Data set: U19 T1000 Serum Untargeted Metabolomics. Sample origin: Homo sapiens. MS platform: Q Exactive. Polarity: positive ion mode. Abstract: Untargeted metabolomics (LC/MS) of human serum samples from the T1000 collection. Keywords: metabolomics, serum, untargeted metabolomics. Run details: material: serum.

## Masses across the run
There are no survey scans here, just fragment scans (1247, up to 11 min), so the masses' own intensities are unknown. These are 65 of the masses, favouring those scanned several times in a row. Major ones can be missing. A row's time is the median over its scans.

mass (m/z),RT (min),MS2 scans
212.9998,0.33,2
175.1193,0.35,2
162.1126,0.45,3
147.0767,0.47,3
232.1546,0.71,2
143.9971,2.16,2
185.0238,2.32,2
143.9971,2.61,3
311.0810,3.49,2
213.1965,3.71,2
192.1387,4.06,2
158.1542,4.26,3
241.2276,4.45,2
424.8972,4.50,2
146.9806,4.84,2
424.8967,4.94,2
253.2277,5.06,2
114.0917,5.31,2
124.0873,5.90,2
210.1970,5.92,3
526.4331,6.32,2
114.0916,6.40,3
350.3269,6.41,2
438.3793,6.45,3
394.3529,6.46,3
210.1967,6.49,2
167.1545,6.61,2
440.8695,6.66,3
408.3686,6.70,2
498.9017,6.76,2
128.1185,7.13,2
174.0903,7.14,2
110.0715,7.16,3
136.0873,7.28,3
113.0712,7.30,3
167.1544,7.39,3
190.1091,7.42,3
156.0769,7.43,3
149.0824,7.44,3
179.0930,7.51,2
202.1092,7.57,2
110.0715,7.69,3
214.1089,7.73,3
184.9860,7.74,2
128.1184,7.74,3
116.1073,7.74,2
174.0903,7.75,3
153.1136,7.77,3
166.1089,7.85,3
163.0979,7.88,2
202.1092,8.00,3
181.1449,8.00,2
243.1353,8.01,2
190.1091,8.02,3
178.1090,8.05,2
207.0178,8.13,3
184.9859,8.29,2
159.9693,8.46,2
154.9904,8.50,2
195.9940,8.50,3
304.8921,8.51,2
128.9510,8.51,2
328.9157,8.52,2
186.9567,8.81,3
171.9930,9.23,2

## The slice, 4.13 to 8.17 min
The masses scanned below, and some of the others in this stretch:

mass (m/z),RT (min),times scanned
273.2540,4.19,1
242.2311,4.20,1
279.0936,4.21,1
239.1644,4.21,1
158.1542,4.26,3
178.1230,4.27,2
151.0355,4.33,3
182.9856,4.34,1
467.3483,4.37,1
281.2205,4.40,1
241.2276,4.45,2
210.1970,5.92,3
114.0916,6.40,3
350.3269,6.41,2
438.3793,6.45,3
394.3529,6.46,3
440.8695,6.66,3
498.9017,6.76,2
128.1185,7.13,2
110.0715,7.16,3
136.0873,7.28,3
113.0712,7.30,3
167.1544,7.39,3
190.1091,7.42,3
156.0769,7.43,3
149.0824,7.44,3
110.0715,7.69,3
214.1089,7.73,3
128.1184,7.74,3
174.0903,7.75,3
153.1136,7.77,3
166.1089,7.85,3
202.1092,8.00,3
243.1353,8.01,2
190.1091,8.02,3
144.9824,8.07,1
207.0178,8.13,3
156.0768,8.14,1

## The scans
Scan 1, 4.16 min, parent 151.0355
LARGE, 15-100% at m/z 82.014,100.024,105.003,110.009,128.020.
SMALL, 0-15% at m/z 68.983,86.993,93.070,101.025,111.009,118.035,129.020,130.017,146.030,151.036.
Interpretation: Likely magnesium adduct ion: MgC5H7N2O2+. Estimated probability 0.79.

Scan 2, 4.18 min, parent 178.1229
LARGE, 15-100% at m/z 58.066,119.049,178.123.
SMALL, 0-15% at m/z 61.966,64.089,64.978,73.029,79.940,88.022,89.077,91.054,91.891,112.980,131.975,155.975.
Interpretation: Composition C11H16NO+; not identified further. This scan alone may not settle the call. Estimated probability 0.98.
Structure candidates for C11H16NO [M]+, most likely first: trimethyl(phenacyl)azanium, C[N+](C)(C)CC(=O)c1ccccc1, p=36%; (2-formylphenyl)methyl-trimethylazanium, C[N+](C)(C)Cc1ccccc1C=O, p=13%; (3-formylphenyl)methyl-trimethylazanium, C[N+](C)(C)Cc1cccc(C=O)c1, p=9%; (4-formylphenyl)methyl-trimethylazanium, C[N+](C)(C)Cc1ccc(C=O)cc1, p=3%; not listed, p=39%
Peak assignments: 58.066 C3H8N+; 91.054 C7H7+ loss of C4H9NO; 119.049 C8H7O+ loss of C3H9N; 178.123 C11H16NO+ (precursor)

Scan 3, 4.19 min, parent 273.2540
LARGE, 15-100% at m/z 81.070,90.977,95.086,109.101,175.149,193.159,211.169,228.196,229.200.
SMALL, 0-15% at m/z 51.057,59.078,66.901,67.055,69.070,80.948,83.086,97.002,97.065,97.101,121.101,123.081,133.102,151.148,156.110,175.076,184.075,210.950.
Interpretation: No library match. Formula: undetermined. Precursor loses C2H7N to 228.196. By mass alone: 151.148 C11H19+, 109.101 C8H13+, 97.101 C7H13+, 95.086 C7H11+, 83.086 C6H11+, 81.070 C6H9+, 69.070 C5H9+, 67.055 C5H7+.

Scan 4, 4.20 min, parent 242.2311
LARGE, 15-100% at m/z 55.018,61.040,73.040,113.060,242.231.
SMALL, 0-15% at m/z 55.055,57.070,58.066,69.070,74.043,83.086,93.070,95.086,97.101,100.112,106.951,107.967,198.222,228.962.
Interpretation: Ion C14H29N2O+, likely [M+H]+ of C14H28N2O; structure open. What was isolated is the M+1 isotope of that ion. Estimated probability 0.79.

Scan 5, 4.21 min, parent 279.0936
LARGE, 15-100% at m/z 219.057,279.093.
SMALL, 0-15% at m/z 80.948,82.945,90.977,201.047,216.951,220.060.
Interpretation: Best ion formula, uncertain: C18H16OP+.

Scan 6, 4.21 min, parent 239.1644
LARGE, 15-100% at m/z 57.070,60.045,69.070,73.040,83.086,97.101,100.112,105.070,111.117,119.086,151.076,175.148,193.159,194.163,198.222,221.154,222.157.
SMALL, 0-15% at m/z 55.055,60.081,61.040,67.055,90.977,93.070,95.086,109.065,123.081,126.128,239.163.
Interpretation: Ion C14H23O3+, likely [M+H]+ of C14H22O3; structure open. Estimated probability 0.95.
Peak assignments: 55.055 C4H7+; 57.070 C4H9+; 67.055 C5H7+; 69.070 C5H9+; 83.086 C6H11+; 93.070 C7H9+; 95.086 C7H11+; 97.101 C7H13+; 105.070 C8H9+; 109.065 C7H9O+; 111.117 C8H15+; 119.086 C9H11+; 123.081 C8H11O+; 151.076 C9H11O2+ loss of C5H12O; 175.148 C13H19+ loss of CH2O2 + H2O; 193.159 C13H21O+ loss of CH2O2; 221.154 C14H21O2+ loss of H2O; 239.163 C14H23O3+ (precursor)

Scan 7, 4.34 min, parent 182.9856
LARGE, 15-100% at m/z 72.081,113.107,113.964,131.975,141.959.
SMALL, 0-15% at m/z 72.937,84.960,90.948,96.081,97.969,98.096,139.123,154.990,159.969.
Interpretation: Reads as inorganic or metal-containing ion. Estimated probability 0.80.

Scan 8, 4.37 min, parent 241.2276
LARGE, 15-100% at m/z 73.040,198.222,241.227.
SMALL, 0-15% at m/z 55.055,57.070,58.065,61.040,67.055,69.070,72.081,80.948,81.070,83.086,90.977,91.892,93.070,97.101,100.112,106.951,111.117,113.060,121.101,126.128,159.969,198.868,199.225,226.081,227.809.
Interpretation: Ion C14H29N2O+, likely [M+H]+ of C14H28N2O; structure open. Estimated probability 0.88.
Structure candidates for C14H28N2O [M+H]+, most likely first: 5,5-dipentyl-1,3-diazinan-2-one, CCCCCC1(CCCCC)CNC(=O)NC1, p=8%; 4-undecylimidazolidin-2-one, CCCCCCCCCCCC1CNC(=O)N1, p=8%; not listed, p=84%
Peak assignments: 55.055 C4H7+; 57.070 C4H9+; 67.055 C5H7+; 69.070 C5H9+; 72.081 C4H10N+; 73.040 C2H5N2O+; 83.086 C6H11+; 97.101 C7H13+; 100.112 C6H14N+; 111.117 C8H15+; 121.101 C9H13+; 198.222 C13H28N+ loss of HNCO; 241.227 C14H29N2O+ (precursor)

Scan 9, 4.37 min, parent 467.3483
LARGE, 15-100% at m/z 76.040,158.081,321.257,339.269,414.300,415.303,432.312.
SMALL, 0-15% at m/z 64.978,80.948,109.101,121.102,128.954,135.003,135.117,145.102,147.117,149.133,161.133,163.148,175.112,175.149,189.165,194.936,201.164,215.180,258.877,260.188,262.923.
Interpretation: Likely Glycoursodeoxycholic acid, CC(CCC(=O)NCC(=O)O)C1CCC2C3C(O)CC4CC(O)CCC4(C)C3CCC12C or a close isomer (C26H43NO5, [M+NH4]+). Estimated probability 0.80.
Peak assignments: 76.040 C2H6NO2+; 109.101 C8H13+; 121.102 C9H13+; 135.117 C10H15+; 145.102 C11H13+; 147.117 C11H15+; 149.133 C11H17+; 158.081 C7H12NO3+; 161.133 C12H17+; 163.148 C12H19+; 175.112 C12H15O+; 175.149 C13H19+; 189.165 C14H21+; 201.164 C15H21+; 215.180 C16H23+; 321.257 C24H33+; 339.269 C24H35O+; 414.300 C26H40NO3+ loss of 2 H2O + NH3; 432.312 C26H42NO4+ loss of H2O + NH3

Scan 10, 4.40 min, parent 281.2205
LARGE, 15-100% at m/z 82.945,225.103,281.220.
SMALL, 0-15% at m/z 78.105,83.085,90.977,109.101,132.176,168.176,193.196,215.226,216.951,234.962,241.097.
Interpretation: Composition C14H30N2NaO2+; not identified further. Another ion of the same compound would help confirm this.

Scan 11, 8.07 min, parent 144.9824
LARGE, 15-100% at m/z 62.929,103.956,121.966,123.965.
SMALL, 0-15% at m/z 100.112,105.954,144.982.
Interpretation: Reads as inorganic or metal-containing ion. Estimated probability 0.80.

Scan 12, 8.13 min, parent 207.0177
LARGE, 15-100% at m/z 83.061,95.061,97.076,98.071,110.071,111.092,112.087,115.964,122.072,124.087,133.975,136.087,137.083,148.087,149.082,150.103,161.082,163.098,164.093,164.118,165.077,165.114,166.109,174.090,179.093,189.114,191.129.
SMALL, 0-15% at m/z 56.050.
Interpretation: Reads as inorganic or metal-containing ion. This scan alone may not settle the call. Estimated probability 0.78.

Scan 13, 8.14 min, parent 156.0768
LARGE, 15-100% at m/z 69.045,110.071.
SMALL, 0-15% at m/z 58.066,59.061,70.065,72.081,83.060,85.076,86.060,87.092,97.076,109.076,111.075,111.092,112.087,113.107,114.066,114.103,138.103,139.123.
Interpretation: Tentatively histidine, NC(Cc1c[nH]cn1)C(=O)O (C6H9N3O2, [M+H]+). Estimated probability 0.63.
Structure candidates for C6H9N3O2 [M+H]+, most likely first: histidine, NC(Cc1c[nH]cn1)C(=O)O, p=63%; not listed, p=37%
Peak assignments: 69.045 C3H5N2+ loss of C3H5NO2; 70.065 C4H8N+ loss of C2H2N2O2; 72.081 C4H10N+ loss of C2N2O2; 97.076 C5H9N2+ loss of CHNO2; 110.071 C5H8N3+ loss of CH2O2; 112.087 C5H10N3+ loss of CO2; 114.066 C4H8N3O+ loss of C2H2O

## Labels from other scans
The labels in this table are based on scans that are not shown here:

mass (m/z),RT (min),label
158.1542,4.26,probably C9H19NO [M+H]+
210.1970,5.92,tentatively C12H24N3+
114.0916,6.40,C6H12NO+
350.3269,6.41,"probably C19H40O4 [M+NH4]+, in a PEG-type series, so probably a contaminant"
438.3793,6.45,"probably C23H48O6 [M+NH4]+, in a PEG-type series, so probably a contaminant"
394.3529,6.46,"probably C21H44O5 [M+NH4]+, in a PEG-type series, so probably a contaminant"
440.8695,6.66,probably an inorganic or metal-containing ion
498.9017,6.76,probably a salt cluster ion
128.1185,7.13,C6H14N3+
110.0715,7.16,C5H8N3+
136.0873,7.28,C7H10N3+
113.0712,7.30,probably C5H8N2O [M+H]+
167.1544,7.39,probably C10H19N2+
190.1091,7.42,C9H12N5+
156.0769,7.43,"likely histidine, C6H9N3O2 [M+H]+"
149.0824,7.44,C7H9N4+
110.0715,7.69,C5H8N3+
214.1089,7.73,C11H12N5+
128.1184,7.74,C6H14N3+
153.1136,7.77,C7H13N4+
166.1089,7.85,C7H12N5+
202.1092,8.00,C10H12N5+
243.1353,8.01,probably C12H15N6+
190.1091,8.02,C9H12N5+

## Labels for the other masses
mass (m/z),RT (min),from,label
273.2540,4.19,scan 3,unassigned
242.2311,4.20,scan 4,perhaps an isotope peak of C14H29N2O+
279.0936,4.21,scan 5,tentatively C18H16OP+
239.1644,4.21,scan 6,probably C14H22O3 [M+H]+
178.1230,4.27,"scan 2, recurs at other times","probably C11H16NO+ (perhaps background, or a peak's tail)"
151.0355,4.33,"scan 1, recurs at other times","probably a magnesium adduct ion (perhaps background, or a peak's tail)"
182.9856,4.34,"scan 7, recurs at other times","probably an inorganic or metal-containing ion (perhaps background, or a peak's tail)"
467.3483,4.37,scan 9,"likely Glycoursodeoxycholic acid or an isomer, C26H43NO5 [M+NH4]+"
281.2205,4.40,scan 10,probably C14H30N2NaO2+
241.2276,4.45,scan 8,probably C14H28N2O [M+H]+
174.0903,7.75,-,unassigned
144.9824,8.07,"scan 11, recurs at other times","probably an inorganic or metal-containing ion (perhaps background, or a peak's tail)"
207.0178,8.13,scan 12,probably an inorganic or metal-containing ion
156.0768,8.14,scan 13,"tentatively histidine, C6H9N3O2 [M+H]+"